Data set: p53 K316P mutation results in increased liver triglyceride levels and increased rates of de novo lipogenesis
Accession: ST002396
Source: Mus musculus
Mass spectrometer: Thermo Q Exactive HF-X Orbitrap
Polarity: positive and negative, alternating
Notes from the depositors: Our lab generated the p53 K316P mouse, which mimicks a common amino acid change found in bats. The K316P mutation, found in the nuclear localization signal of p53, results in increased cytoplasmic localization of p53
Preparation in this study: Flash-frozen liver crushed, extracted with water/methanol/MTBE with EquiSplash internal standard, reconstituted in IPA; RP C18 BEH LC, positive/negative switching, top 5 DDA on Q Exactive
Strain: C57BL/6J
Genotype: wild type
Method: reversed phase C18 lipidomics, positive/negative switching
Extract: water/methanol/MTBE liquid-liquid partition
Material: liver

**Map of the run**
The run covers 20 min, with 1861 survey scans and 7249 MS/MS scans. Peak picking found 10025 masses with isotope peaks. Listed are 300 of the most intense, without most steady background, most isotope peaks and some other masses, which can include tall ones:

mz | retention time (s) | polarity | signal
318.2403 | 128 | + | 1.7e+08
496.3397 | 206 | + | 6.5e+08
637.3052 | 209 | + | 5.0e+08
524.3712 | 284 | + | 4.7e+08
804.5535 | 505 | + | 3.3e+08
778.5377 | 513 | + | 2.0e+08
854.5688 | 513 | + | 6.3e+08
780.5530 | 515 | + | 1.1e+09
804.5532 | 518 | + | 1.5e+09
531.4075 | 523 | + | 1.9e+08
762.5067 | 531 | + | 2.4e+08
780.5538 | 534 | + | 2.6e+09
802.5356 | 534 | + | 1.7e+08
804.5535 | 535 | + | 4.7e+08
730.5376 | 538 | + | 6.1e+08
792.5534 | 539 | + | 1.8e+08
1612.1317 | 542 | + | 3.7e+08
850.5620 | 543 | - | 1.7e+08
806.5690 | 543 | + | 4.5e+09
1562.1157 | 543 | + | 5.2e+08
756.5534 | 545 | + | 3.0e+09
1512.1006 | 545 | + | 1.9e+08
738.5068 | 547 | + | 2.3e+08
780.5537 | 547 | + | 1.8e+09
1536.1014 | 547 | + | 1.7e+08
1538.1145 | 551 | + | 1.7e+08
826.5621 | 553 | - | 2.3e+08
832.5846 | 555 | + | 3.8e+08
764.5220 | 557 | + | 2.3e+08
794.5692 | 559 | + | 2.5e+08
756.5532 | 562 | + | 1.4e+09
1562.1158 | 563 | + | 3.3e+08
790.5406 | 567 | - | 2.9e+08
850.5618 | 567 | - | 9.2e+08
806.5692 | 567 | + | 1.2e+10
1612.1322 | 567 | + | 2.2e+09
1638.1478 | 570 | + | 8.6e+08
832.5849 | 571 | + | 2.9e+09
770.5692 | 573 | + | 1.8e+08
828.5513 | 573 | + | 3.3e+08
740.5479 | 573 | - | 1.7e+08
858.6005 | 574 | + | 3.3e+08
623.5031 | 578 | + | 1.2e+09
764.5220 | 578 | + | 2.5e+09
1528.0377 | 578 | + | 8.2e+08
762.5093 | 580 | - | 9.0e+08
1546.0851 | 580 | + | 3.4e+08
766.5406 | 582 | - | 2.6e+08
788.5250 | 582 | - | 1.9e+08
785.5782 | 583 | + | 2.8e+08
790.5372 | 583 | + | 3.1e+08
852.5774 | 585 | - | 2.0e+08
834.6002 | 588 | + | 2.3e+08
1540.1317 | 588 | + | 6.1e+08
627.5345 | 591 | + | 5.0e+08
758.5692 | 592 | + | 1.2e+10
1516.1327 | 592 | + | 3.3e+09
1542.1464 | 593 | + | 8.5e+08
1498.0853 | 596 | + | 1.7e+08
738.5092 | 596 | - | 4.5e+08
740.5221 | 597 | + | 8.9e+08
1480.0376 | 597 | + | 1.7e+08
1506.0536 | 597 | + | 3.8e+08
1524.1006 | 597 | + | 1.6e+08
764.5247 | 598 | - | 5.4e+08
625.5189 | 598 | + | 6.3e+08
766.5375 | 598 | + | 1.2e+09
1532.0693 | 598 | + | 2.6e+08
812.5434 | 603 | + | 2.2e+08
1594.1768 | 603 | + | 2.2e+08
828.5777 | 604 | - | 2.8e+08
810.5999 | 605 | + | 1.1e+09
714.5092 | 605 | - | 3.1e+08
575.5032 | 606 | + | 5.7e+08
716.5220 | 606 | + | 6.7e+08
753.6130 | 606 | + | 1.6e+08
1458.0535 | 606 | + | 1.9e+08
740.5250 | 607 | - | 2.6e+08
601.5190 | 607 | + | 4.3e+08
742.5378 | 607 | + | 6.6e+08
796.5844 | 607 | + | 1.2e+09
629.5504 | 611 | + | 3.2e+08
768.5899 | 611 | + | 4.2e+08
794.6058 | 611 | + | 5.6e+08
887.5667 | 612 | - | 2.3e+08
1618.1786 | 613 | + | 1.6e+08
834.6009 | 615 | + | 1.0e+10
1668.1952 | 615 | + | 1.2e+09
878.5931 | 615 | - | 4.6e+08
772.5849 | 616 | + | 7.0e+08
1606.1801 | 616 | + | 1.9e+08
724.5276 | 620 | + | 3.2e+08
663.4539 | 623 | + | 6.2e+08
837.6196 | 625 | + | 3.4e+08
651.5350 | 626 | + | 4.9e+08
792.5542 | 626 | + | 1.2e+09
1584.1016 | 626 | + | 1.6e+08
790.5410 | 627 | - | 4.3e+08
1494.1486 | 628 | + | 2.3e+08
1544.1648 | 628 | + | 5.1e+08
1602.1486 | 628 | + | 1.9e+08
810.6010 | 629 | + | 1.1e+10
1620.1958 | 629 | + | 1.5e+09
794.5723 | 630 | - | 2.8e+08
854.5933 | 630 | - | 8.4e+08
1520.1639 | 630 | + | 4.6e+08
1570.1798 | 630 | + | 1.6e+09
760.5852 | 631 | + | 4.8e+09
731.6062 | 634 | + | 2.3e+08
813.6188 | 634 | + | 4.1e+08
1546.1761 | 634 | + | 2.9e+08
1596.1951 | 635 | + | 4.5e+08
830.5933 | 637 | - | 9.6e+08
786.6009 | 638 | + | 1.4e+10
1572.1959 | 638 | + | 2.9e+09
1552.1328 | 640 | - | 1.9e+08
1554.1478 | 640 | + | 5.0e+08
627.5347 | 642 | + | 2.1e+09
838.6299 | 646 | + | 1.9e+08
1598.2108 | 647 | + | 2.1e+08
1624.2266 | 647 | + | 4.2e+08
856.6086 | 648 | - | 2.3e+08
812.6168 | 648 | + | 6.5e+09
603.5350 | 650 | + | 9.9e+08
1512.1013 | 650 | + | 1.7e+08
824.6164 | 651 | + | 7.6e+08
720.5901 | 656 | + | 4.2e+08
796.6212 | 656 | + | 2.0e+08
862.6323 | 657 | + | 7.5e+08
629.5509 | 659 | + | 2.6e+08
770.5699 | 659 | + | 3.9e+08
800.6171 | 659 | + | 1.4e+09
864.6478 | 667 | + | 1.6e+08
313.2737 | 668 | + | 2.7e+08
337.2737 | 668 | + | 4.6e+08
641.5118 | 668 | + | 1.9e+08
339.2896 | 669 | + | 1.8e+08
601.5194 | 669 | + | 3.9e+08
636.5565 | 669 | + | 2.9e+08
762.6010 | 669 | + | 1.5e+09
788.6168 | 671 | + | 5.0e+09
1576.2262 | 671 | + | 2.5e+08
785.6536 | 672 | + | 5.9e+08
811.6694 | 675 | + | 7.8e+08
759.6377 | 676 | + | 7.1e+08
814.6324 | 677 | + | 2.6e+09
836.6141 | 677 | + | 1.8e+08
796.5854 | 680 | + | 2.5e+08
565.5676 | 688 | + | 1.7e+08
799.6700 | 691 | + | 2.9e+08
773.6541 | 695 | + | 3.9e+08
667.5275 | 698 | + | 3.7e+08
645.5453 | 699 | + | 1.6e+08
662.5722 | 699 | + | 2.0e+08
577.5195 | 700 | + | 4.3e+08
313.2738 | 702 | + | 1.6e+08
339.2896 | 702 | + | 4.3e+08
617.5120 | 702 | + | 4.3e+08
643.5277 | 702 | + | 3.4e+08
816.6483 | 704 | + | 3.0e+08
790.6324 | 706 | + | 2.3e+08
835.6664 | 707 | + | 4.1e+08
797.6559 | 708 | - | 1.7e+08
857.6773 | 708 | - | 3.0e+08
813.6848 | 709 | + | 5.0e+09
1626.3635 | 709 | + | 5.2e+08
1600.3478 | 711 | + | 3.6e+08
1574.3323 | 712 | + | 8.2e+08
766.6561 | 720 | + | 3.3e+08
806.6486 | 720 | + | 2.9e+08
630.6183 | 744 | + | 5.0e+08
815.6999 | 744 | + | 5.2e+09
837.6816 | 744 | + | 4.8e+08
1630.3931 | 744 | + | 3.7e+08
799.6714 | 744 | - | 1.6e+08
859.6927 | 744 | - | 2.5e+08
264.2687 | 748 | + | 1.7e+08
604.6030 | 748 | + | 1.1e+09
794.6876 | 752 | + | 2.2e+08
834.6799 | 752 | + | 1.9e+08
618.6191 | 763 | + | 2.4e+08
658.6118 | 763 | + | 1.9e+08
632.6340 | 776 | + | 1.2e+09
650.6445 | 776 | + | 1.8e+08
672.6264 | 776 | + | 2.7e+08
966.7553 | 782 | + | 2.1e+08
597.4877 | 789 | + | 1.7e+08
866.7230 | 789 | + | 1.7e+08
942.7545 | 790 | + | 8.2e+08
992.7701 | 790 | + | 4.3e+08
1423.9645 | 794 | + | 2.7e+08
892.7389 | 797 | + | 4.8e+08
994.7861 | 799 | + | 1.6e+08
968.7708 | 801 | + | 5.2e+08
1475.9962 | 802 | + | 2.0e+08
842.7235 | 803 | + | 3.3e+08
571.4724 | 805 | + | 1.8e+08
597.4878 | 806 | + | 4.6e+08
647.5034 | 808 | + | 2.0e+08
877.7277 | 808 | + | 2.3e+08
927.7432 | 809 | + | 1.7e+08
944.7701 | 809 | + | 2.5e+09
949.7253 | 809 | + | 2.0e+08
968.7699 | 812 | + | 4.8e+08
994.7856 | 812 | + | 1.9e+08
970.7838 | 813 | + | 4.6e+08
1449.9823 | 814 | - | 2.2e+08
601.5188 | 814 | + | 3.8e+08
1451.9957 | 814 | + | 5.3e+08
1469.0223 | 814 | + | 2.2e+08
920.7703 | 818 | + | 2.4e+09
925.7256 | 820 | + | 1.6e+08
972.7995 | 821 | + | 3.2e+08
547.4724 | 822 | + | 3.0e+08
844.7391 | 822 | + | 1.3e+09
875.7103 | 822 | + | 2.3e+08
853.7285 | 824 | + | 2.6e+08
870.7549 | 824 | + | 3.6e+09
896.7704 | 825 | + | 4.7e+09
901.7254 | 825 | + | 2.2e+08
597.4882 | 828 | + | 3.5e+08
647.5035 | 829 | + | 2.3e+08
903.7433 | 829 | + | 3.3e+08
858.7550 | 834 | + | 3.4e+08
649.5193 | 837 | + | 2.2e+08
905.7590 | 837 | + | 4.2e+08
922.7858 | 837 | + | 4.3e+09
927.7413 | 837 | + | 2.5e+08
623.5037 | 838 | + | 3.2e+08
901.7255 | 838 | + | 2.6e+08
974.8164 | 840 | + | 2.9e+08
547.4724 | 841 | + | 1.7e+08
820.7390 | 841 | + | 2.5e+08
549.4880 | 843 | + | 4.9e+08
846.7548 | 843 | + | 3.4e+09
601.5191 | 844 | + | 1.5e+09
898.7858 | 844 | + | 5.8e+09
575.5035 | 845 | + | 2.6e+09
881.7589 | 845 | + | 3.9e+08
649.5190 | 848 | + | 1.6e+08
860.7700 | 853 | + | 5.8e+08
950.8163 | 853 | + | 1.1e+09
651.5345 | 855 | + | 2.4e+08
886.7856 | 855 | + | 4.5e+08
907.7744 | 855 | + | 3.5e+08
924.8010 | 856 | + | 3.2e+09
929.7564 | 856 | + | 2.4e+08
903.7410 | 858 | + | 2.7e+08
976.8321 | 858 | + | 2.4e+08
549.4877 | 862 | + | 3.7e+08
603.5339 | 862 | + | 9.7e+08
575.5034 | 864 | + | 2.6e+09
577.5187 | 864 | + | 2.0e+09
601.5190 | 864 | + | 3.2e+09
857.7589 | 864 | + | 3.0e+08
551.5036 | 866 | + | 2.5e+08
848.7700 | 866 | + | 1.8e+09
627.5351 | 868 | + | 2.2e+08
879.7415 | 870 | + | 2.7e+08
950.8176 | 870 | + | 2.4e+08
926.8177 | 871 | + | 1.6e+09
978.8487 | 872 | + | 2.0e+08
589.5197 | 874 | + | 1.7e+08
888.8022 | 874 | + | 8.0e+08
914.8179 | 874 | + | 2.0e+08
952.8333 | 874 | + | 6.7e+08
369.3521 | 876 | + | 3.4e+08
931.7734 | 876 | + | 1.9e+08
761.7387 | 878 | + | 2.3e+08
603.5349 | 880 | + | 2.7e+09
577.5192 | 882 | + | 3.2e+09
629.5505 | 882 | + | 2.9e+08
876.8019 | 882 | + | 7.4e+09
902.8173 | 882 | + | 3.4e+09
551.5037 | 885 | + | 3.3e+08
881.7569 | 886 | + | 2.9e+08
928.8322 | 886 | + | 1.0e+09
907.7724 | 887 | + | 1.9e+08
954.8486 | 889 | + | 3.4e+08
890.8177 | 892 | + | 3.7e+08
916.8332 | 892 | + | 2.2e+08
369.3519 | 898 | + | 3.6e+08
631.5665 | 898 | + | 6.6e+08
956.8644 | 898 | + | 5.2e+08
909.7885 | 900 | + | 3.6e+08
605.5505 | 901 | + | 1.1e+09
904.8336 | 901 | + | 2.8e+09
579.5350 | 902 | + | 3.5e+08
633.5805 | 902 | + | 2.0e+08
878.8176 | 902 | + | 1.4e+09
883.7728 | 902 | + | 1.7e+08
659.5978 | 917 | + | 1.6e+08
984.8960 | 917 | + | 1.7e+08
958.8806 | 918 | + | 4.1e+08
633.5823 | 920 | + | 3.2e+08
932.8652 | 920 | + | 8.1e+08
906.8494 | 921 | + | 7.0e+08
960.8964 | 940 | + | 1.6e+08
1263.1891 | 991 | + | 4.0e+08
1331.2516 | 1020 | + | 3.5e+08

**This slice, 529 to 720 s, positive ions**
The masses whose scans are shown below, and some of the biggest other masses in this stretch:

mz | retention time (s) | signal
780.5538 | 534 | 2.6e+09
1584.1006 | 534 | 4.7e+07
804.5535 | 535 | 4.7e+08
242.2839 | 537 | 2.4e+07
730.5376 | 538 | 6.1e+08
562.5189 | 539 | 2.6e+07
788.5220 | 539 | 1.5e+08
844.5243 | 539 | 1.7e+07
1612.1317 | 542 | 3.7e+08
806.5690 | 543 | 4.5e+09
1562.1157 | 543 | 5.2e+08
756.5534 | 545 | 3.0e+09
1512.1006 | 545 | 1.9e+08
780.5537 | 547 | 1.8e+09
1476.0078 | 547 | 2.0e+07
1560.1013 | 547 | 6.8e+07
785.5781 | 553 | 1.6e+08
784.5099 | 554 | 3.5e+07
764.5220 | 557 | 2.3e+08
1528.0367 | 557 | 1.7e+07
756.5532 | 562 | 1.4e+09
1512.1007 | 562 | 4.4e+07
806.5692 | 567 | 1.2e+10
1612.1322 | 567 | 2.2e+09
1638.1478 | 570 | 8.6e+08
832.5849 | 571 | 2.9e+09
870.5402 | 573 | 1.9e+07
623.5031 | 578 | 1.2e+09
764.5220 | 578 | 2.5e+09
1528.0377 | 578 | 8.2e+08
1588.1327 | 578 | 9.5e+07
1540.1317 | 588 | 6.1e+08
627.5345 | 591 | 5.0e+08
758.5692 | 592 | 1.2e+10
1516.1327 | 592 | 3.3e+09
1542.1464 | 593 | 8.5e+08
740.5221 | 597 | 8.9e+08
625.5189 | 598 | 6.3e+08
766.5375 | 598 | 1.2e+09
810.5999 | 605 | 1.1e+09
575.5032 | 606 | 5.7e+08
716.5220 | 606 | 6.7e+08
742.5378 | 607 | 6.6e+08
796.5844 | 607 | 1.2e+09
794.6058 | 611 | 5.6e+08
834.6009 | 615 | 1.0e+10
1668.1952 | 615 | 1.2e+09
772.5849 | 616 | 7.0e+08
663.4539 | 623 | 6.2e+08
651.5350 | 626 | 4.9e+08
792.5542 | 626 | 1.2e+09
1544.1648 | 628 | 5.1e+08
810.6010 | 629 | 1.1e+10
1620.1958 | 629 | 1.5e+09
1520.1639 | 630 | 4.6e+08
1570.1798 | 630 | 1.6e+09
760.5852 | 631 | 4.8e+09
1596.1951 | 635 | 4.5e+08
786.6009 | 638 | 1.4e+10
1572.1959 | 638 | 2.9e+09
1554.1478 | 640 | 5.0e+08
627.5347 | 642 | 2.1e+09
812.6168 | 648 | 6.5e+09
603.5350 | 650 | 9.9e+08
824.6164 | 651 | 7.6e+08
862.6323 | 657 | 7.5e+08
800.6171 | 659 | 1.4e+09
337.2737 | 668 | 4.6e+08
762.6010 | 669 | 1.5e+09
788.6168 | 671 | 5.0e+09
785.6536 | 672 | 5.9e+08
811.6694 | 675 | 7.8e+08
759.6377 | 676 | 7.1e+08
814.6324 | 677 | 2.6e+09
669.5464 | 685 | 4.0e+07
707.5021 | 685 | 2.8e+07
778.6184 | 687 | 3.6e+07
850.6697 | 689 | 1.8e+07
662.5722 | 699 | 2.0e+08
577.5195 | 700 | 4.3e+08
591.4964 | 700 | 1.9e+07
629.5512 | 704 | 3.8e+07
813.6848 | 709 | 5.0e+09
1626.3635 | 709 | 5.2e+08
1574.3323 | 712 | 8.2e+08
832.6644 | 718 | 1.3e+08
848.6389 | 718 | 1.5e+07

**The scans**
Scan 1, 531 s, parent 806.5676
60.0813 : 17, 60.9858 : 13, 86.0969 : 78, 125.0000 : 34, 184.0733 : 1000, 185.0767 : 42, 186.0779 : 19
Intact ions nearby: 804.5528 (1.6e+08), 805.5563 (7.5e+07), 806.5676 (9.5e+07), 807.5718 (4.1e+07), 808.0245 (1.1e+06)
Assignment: Fragments are those of a phosphatidylcholine. Mass fits PC 38:6, C46H80NO8P, as [M+H]+.
Annotated peaks: 86.0969 C5H12N+ | 184.0733 C5H15NO4P+

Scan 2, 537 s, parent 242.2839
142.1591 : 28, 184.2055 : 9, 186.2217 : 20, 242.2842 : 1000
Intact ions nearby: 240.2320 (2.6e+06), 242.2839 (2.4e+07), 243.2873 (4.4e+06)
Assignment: [M]+ of C16H36N; probably Tetrabutylammonium, CCCC[N+](CCCC)(CCCC)CCCC or a near isomer. Likely class: Organonitrogen compounds.
Annotated peaks: 142.1591 C9H20N+ | 186.2217 C12H28N+ loss of C4H8 | 242.2842 C16H36N+ (precursor)
Possible structures for C16H36N [M]+ (probability): 48% Tetrabutylammonium, CCCC[N+](CCCC)(CCCC)CCCC | 52% none of these

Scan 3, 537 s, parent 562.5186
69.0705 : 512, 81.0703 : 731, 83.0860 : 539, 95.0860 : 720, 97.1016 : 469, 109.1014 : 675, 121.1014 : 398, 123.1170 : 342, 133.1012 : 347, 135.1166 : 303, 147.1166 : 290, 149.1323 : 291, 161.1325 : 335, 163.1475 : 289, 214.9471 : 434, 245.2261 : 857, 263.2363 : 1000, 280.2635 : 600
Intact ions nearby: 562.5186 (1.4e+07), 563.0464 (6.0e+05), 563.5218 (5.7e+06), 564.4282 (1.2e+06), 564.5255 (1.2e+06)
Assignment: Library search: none. No formula scored well. Small ions: 161.1325 C12H17+, 149.1323 C11H17+, 133.1012 C10H13+, 123.1170 C9H15+, 121.1014 C9H13+, 109.1014 C8H13+, 97.1016 C7H13+, 95.0860 C7H11+, 83.0860 C6H11+, 81.0703 C6H9+, 69.0705 C5H9+.

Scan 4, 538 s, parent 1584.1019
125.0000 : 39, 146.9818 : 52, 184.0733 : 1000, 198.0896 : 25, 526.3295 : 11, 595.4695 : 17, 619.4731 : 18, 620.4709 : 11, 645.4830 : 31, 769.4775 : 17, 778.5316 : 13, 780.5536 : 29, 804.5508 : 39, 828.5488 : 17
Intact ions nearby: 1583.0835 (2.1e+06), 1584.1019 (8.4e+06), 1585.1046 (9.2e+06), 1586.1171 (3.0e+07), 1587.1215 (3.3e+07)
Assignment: Tentative composition C90H157N2O16P2+.
Annotated peaks: 184.0733 C5H15NO4P+

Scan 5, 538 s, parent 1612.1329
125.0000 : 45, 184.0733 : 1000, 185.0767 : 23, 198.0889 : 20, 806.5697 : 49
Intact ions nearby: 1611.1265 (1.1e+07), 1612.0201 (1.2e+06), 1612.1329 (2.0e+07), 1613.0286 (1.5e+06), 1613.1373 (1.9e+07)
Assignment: Elutes with scan 1, and the two masses fit one molecule, C46H80NO8P, as [M+H]+ there and [2M+H]+ here. Probably PC 38:6, C46H80NO8P, as [2M+H]+. Another ion of the same compound would help confirm this.
Annotated peaks: 125.0000 C2H6O4P+ | 184.0733 C5H15NO4P+

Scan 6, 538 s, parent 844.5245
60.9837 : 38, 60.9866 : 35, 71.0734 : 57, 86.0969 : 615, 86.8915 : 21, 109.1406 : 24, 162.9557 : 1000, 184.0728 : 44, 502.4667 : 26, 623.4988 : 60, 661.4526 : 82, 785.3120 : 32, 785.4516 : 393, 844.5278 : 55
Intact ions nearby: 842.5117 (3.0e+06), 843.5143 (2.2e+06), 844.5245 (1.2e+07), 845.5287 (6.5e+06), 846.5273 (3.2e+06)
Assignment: Probably PC 38:6, C46H80NO8P, as [M+K]+. Another ion of the same compound would help confirm this.
Annotated peaks: 86.0969 C5H12N+ | 162.9557 C2H5KO4P+ | 785.4516 C43H71KO8P+ loss of C3H9N | 844.5278 C46H80KNO8P+ (precursor)

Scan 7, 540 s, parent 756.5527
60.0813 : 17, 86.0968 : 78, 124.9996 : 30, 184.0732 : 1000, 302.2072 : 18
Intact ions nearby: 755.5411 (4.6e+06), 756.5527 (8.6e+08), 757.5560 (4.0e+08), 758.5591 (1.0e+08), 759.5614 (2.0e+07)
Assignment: Lipid: PC 34:3 (C42H78NO8P, [M+H]+).
Annotated peaks: 86.0968 C5H12N+ | 184.0732 C5H15NO4P+

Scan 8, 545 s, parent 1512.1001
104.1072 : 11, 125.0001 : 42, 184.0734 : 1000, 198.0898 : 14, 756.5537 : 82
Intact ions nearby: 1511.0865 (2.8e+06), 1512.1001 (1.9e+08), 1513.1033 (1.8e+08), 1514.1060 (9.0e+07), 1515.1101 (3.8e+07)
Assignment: Elutes with scan 7, and the two masses fit one molecule, C42H78NO8P, as [M+H]+ there and [2M+H]+ here. [2M+H]+ of C42H78NO8P; a weak lead is PE-NMe(16:0/20:3(8Z,11Z,14Z)), CCCCCC=CCC=CCC=CCCCCCCC(=O)OC(COC(=O)CCCCCCCCCCCCCCC)COP(=O)(O)OCCNC or something close to it. Likely class: Glycerophospholipids. Another ion of the same compound would help confirm this.
Annotated peaks: 125.0001 C2H6O4P+ | 184.0734 C5H15NO4P+

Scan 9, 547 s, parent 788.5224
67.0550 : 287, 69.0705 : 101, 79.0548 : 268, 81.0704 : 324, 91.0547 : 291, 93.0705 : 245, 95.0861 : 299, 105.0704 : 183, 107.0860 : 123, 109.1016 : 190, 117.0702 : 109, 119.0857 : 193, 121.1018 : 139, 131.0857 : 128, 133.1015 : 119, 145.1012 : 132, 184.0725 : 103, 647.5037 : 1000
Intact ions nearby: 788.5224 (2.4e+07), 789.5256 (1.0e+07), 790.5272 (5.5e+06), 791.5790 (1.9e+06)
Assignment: The ion is C45H75NO8P+.
Annotated peaks: 67.0550 C5H7+ | 69.0705 C5H9+ | 79.0548 C6H7+ | 81.0704 C6H9+ | 91.0547 C7H7+ | 93.0705 C7H9+ | 95.0861 C7H11+ | 105.0704 C8H9+ | 107.0860 C8H11+ | 109.1016 C8H13+ | 117.0702 C9H9+ | 119.0857 C9H11+ | 121.1018 C9H13+ | 131.0857 C10H11+ | 133.1015 C10H13+ | 145.1012 C11H13+

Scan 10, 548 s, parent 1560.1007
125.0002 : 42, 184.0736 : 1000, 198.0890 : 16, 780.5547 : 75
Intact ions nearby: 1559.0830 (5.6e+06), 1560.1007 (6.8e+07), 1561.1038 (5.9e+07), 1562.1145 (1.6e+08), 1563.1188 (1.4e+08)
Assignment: [2M+H]+ of PC 36:5, C44H78NO8P. Another ion of the same compound would help confirm this.
Annotated peaks: 125.0002 C2H6O4P+ | 184.0736 C5H15NO4P+

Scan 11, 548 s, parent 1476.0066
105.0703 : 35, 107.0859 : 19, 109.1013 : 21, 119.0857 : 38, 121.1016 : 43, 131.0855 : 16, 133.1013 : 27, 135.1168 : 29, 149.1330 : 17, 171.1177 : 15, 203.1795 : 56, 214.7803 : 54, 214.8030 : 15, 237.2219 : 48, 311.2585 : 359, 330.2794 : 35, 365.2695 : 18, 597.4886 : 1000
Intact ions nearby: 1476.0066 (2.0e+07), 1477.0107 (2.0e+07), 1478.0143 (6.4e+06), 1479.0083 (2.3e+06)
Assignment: Tentative composition C82H145N2O16P2+. Another ion of the same compound would help confirm this. Much of the strong signal is not assigned to this ion.

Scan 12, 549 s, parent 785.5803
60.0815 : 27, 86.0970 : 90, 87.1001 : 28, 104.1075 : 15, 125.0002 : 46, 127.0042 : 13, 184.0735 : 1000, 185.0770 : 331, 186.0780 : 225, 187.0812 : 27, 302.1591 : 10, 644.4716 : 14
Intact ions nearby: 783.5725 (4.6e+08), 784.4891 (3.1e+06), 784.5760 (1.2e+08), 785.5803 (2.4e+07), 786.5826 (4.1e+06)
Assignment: Tentative composition C43H82N2O8P+.
Annotated peaks: 86.0970 C5H12N+ | 125.0002 C2H6O4P+ | 184.0735 C5H15NO4P+

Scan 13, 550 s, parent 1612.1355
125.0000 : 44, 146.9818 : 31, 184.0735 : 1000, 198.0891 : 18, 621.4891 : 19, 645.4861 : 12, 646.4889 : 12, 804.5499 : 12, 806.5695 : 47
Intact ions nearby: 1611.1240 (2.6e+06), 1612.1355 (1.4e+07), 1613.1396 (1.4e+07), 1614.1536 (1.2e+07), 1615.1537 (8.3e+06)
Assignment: This mass peaks at the same time as that of scan 1, and the two masses fit one molecule, C46H80NO8P, as [M+H]+ there and [2M+H]+ here. Probably PC 38:6, C46H80NO8P, as [2M+H]+. Another ion of the same compound would help confirm this.
Annotated peaks: 125.0000 C2H6O4P+ | 184.0735 C5H15NO4P+

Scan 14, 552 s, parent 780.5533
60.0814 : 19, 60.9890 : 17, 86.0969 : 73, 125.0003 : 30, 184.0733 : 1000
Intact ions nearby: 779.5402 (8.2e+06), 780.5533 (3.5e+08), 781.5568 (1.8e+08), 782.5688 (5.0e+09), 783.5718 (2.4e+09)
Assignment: Appears at about the same time as scan 10, and the two masses fit one molecule, C44H78NO8P, as [2M+H]+ there and [M+H]+ here. Lipid: PC 36:5 (C44H78NO8P, [M+H]+).
Annotated peaks: 86.0969 C5H12N+ | 184.0733 C5H15NO4P+

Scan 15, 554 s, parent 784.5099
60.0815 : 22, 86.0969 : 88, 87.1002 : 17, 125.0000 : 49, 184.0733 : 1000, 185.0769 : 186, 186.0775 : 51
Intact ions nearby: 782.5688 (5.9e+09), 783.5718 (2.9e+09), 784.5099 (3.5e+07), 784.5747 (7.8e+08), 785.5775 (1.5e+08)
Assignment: Tentatively the lipid PC 34:5;O2 (C42H74NO10P, [M+H]+). The spectrum may be mixed.
Annotated peaks: 86.0969 C5H12N+ | 125.0000 C2H6O4P+ | 184.0733 C5H15NO4P+

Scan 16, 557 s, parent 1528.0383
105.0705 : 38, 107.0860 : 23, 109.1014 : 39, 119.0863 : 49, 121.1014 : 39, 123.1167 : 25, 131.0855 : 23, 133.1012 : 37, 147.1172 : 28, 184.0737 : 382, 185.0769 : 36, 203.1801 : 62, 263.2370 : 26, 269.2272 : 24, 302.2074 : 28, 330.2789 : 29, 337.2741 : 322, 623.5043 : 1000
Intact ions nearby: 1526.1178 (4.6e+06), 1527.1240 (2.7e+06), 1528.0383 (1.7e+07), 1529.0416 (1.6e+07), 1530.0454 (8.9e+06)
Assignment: The ion is C86H149N2O16P2+. Another ion of the same compound would help confirm this. Much of the strong signal is not assigned to this ion.

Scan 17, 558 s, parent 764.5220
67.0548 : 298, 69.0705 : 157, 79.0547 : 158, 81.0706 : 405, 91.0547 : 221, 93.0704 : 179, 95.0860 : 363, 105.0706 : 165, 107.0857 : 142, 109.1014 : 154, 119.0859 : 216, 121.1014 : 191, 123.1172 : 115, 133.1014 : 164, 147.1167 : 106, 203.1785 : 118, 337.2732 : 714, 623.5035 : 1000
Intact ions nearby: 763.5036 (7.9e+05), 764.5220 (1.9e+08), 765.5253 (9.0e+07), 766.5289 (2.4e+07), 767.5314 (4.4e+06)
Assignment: PE 38:6, C43H74NO8P, [M+H]+; phosphatidylethanolamine by its class-specific fragments.
Annotated peaks: 67.0548 C5H7+ | 69.0705 C5H9+ | 79.0547 C6H7+ | 81.0706 C6H9+ | 91.0547 C7H7+ | 93.0704 C7H9+ | 95.0860 C7H11+ | 105.0706 C8H9+ | 107.0857 C8H11+ | 109.1014 C8H13+ | 119.0859 C9H11+ | 121.1014 C9H13+ | 123.1172 C9H15+ | 133.1014 C10H13+ | 147.1167 C11H15+

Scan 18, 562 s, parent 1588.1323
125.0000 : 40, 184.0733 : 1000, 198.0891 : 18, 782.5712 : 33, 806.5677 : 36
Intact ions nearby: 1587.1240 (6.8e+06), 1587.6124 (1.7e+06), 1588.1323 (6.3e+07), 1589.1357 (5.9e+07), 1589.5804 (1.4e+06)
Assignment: Tentative composition C90H161N2O16P2+.
Annotated peaks: 184.0733 C5H15NO4P+

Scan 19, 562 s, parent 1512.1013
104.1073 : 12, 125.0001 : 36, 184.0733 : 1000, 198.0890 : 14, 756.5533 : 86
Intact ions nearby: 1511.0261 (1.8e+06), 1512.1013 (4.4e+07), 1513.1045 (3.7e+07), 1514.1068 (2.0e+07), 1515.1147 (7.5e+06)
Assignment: Probably PC 34:3, C42H78NO8P, as [2M+H]+. Another ion of the same compound would help confirm this.
Annotated peaks: 184.0733 C5H15NO4P+

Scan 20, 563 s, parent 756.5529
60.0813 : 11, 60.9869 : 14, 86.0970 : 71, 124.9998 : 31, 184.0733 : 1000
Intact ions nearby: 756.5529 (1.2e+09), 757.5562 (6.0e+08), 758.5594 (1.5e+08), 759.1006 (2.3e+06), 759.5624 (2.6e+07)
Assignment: Comes out with scan 19, and the two masses fit one molecule, C42H78NO8P, as [2M+H]+ there and [M+H]+ here. Fragments are those of a phosphatidylcholine. Mass fits PC 34:3, C42H78NO8P, as [M+H]+.
Annotated peaks: 86.0970 C5H12N+ | 184.0733 C5H15NO4P+

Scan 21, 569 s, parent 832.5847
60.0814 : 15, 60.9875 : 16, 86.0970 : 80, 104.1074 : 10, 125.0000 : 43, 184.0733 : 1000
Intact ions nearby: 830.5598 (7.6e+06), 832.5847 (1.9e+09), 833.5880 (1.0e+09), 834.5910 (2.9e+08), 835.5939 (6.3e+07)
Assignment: phosphatidylcholine; PC 40:7; C48H82NO8P; [M+H]+.
Annotated peaks: 86.0970 C5H12N+ | 125.0000 C2H6O4P+ | 184.0733 C5H15NO4P+

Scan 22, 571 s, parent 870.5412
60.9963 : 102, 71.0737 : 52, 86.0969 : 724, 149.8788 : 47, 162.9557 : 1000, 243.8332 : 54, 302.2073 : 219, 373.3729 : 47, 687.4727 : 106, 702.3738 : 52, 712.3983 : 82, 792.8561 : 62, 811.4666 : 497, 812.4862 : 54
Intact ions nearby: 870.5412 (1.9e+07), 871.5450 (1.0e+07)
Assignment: Comes out with scan 21, and the two masses fit one molecule, C48H82NO8P, as [M+H]+ there and [M+K]+ here. [M+K]+ of PC 40:7, C48H82NO8P. Another ion of the same compound would help confirm this.
Annotated peaks: 86.0969 C5H12N+ | 162.9557 C2H5KO4P+ | 811.4666 C45H73KO8P+ loss of C3H9N

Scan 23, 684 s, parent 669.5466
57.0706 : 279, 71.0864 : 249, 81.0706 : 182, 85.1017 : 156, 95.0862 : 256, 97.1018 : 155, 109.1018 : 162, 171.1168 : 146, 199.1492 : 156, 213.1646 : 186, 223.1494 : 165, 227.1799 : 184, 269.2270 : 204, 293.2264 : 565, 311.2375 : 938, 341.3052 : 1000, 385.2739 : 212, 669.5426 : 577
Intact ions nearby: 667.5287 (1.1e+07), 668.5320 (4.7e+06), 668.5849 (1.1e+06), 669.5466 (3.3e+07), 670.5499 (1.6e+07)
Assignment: [M+H]+ of DG 18:0_22:6, C43H72O5; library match, given at the level the spectrum supports. Chain lengths come from the fragments; sn-positions and double-bond positions are open.
Annotated peaks: 95.0862 C7H11+ | 97.1018 C7H13+ | 109.1018 C8H13+ | 171.1168 C13H15+ | 199.1492 C15H19+ | 213.1646 C16H21+ | 223.1494 C17H19+ | 227.1799 C17H23+ | 269.2270 C20H29+ | 293.2264 C22H29+ | 311.2375 C22H31O+ | 341.3052 C21H41O3+ | 385.2739 C25H37O3+ | 669.5426 C43H73O5+ (precursor)

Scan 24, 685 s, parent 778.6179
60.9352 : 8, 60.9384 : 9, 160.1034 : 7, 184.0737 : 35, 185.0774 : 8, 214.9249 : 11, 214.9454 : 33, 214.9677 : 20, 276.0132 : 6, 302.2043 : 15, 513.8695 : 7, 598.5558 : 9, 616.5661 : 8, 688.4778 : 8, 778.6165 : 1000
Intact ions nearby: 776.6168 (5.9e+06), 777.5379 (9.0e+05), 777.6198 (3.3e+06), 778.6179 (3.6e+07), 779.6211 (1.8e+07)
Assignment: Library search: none. No formula scored well. Losses from the precursor: C6H10O5 to 616.5661, C6H12O6 to 598.5558.

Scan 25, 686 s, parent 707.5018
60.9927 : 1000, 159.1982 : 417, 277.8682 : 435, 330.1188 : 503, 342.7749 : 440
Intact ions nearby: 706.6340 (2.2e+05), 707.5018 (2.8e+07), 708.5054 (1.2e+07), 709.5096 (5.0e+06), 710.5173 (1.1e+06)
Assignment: Appears at about the same time as scan 23, and the two masses fit one molecule, C43H72O5, as [M+H]+ there and [M+K]+ here. So this ion is probably C43H72KO5+.

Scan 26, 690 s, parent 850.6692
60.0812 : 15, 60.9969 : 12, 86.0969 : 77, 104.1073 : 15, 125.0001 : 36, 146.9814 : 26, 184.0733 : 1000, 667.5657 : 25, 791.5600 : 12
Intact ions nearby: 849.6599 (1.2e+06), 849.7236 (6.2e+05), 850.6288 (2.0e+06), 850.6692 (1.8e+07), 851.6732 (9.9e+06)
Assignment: Probably PC O-42:5, C50H92NO7P, as [M+H]+.
Annotated peaks: 86.0969 C5H12N+ | 184.0733 C5H15NO4P+

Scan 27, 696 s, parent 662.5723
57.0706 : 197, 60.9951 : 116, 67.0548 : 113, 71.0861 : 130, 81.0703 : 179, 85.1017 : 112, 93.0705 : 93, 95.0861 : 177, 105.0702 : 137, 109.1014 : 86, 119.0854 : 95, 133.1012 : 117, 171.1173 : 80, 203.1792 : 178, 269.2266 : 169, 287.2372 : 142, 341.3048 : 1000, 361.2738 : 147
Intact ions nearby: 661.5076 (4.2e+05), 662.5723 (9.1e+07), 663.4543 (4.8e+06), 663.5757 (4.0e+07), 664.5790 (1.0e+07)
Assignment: Tentative composition C41H76NO5+.
Annotated peaks: 57.0706 C4H9+ | 67.0548 C5H7+ | 71.0861 C5H11+ | 81.0703 C6H9+ | 85.1017 C6H13+ | 93.0705 C7H9+ | 95.0861 C7H11+ | 105.0702 C8H9+ | 109.1014 C8H13+ | 119.0854 C9H11+ | 133.1012 C10H13+ | 171.1173 C13H15+ | 203.1792 C15H23+ | 269.2266 C20H29+ | 287.2372 C20H31O+ | 341.3048 C21H41O3+ | 361.2738 C23H37O3+

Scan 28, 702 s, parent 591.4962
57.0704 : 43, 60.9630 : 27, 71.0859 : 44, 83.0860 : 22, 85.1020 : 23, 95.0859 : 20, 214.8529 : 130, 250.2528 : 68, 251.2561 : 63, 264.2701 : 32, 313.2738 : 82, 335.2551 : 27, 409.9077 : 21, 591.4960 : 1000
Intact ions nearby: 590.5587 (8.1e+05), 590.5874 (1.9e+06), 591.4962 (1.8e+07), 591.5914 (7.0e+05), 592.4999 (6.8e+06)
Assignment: Tentative composition C35H68NaO5+.

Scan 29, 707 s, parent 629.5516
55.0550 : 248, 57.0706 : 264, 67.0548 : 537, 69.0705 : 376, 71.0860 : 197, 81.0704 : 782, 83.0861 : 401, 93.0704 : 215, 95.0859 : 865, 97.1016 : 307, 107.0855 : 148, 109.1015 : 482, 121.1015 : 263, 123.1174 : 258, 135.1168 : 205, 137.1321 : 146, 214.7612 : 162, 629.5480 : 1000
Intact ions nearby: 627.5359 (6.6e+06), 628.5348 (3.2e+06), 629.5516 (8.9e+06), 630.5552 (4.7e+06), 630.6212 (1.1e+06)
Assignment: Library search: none. Ranked ion formulas (unconfirmed): C41H73O4+, score 0.85. If right, neutral C41H72O4, [M+H]+. Under C41H73O4+: fragments: 137.1321 C10H17+, 135.1168 C10H15+, 123.1174 C9H15+, 121.1015 C9H13+, 109.1015 C8H13+, 107.0855 C8H11+, 97.1016 C7H13+, 95.0859 C7H11+, 93.0704 C7H9+, 83.0861 C6H11+, 81.0704 C6H9+, 71.0860 C5H11+, 69.0705 C5H9+, 67.0548 C5H7+, 57.0706 C4H9+, 55.0550 C4H7+.

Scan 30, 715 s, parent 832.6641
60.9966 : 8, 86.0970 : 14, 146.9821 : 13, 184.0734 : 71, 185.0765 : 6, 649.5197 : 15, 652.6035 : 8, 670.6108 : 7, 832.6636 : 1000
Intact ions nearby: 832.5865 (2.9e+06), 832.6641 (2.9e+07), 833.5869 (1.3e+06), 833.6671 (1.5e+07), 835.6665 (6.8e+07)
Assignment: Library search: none. No formula scored well. Losses from the precursor: C6H10O5 to 670.6108, C6H12O6 to 652.6035. Small ions: 86.0970 C5H12N+.

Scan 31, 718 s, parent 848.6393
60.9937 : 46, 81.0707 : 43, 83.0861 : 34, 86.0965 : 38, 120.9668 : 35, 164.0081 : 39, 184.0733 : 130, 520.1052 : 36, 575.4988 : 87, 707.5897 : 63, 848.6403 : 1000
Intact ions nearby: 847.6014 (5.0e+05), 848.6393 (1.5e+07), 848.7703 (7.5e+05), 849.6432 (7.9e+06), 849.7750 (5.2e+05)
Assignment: Tentative composition C46H91NO10P+. A better scan would help confirm this.

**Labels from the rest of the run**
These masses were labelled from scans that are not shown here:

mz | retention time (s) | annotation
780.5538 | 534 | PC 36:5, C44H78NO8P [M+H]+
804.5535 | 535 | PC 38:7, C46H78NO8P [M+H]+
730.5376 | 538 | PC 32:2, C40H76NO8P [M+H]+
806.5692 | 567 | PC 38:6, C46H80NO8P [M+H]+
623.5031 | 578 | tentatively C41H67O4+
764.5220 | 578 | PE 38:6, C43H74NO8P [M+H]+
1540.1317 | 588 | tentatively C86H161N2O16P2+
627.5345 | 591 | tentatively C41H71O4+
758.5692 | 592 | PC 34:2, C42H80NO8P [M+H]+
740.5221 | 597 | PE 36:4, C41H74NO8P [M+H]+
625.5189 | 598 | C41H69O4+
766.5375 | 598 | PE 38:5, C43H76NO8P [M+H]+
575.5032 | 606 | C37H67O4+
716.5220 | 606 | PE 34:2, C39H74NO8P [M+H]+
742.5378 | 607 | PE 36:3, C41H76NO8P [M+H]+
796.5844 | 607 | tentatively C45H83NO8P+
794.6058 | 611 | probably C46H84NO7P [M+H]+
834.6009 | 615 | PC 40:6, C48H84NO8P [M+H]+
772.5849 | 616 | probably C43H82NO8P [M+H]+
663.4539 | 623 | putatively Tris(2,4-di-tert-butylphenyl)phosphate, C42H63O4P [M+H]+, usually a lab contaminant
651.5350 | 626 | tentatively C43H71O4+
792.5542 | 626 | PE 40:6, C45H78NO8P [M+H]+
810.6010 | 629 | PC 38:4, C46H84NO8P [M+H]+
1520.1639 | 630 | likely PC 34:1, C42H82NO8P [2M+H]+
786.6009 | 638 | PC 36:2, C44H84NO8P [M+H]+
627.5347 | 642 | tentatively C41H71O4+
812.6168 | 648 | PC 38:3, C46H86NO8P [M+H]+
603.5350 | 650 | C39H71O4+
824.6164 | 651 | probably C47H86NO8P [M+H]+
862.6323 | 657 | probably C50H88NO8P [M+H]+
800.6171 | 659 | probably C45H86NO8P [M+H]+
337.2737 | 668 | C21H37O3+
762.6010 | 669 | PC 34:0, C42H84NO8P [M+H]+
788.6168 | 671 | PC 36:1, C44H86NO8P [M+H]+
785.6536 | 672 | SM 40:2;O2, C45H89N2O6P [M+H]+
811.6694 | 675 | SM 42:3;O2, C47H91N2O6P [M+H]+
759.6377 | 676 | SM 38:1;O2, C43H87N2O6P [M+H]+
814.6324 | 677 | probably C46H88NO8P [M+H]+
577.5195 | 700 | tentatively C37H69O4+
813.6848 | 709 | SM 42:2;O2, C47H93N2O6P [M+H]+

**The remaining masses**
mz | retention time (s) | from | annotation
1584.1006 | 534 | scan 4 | tentatively C90H157N2O16P2+
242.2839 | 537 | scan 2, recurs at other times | likely Tetrabutylammonium or an isomer, C16H36N [M]+, usually a lab contaminant (perhaps background, or a peak's tail)
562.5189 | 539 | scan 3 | not assigned
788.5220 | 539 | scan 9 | C45H75NO8P+
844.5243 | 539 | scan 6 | likely PC 38:6, C46H80NO8P [M+K]+
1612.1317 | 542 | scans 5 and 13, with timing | probably [2M+H]+ of the molecule that gives 806.5690 (PC 38:6)
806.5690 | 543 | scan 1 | PC 38:6, C46H80NO8P [M+H]+
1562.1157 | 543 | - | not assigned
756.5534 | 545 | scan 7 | PC 34:3, C42H78NO8P [M+H]+
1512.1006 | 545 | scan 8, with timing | probably [2M+H]+ of the molecule that gives 756.5534 (PC 34:3)
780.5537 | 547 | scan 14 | PC 36:5, C44H78NO8P [M+H]+
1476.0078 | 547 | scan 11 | tentatively C82H145N2O16P2+ (the spectrum may be mixed)
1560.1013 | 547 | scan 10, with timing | probably [2M+H]+ of the molecule that gives 780.5537 (PC 36:5)
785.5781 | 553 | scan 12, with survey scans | probably an isotope peak of 782.5689, and not the ion that its scan alone suggests
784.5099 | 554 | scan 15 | tentatively PC 34:5;O2, C42H74NO10P [M+H]+ (the spectrum may be mixed)
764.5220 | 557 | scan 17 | PE 38:6, C43H74NO8P [M+H]+
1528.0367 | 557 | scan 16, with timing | probably [2M+H]+ of the molecule that gives 764.5220 (PE 38:6)
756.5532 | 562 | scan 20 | PC 34:3, C42H78NO8P [M+H]+
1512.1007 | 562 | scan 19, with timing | probably [2M+H]+ of the molecule that gives 756.5532 (PC 34:3)
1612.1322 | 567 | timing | probably [2M+H]+ of the molecule that gives 806.5692 (PC 38:6)
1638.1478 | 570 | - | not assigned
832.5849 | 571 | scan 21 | PC 40:7, C48H82NO8P [M+H]+
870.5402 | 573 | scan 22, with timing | probably [M+K]+ of the molecule that gives 832.5849 (PC 40:7)
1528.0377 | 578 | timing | probably [2M+H]+ of the molecule that gives 764.5220 (PE 38:6)
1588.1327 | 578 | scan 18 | tentatively C90H161N2O16P2+
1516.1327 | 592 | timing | probably [2M+H]+ of the molecule that gives 758.5692 (PC 34:2)
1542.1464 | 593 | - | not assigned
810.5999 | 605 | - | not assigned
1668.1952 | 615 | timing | probably [2M+H]+ of the molecule that gives 834.6009 (PC 40:6)
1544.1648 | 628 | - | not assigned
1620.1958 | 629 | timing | probably [2M+H]+ of the molecule that gives 810.6010 (PC 38:4)
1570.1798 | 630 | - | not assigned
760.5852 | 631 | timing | probably [M+H]+ of the molecule that gives 1520.1639 (likely PC 34:1)
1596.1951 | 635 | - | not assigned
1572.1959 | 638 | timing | probably [2M+H]+ of the molecule that gives 786.6009 (PC 36:2)
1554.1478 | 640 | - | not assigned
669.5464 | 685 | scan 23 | putatively DG 18:0_22:6, C43H72O5 [M+H]+
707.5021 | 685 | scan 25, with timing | probably [M+K]+ of the molecule that gives 669.5464 (putatively DG 18:0_22:6)
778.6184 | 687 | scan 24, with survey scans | probably an isotope peak of 776.6176
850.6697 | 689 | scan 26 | likely PC O-42:5, C50H92NO7P [M+H]+
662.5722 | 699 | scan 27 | tentatively C41H76NO5+
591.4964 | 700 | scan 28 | tentatively C35H68NaO5+
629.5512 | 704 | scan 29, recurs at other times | not assigned (perhaps background, or a peak's tail)
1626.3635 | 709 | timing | probably [2M+H]+ of the molecule that gives 813.6848 (SM 42:2;O2)
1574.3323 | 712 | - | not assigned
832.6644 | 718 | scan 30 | not assigned
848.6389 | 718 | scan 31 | tentatively C46H91NO10P+

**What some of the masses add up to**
- At 543 s, 2 masses probably come from one molecule, PC 38:6 (C46H80NO8P): 806.5690 [M+H]+ and 1612.1317 [2M+H]+.
- At 545 s, 2 masses probably come from one molecule, PC 34:3 (C42H78NO8P): 756.5534 [M+H]+ and 1512.1006 [2M+H]+.
- At 547 s, 2 masses probably come from one molecule, PC 36:5 (C44H78NO8P): 780.5537 [M+H]+ and 1560.1013 [2M+H]+.
- At 557 s, 2 masses probably come from one molecule, PE 38:6 (C43H74NO8P): 764.5220 [M+H]+ and 1528.0367 [2M+H]+.
- At 562 s, 2 masses probably come from one molecule, PC 34:3 (C42H78NO8P): 756.5532 [M+H]+ and 1512.1007 [2M+H]+.
- At 567 s, 2 masses probably come from one molecule, PC 38:6 (C46H80NO8P): 806.5692 [M+H]+ and 1612.1322 [2M+H]+.
- At 571 s, 2 masses probably come from one molecule, PC 40:7 (C48H82NO8P): 832.5849 [M+H]+ and 870.5402 [M+K]+.
- At 578 s, 2 masses probably come from one molecule, PE 38:6 (C43H74NO8P): 764.5220 [M+H]+ and 1528.0377 [2M+H]+.
- At 592 s, 2 masses probably come from one molecule, PC 34:2 (C42H80NO8P): 758.5692 [M+H]+ and 1516.1327 [2M+H]+.
- At 615 s, 2 masses probably come from one molecule, PC 40:6 (C48H84NO8P): 834.6009 [M+H]+ and 1668.1952 [2M+H]+.
- At 629 s, 2 masses probably come from one molecule, PC 38:4 (C46H84NO8P): 810.6010 [M+H]+ and 1620.1958 [2M+H]+.
- At 630 s, 2 masses probably come from one molecule, likely PC 34:1 (C42H82NO8P): 1520.1639 [2M+H]+ and 760.5852 [M+H]+.
- At 638 s, 2 masses probably come from one molecule, PC 36:2 (C44H84NO8P): 786.6009 [M+H]+ and 1572.1959 [2M+H]+.
- At 685 s, 2 masses probably come from one molecule, putatively DG 18:0_22:6 (C43H72O5): 669.5464 [M+H]+ and 707.5021 [M+K]+.
- At 709 s, 2 masses probably come from one molecule, SM 42:2;O2 (C47H93N2O6P): 813.6848 [M+H]+ and 1626.3635 [2M+H]+.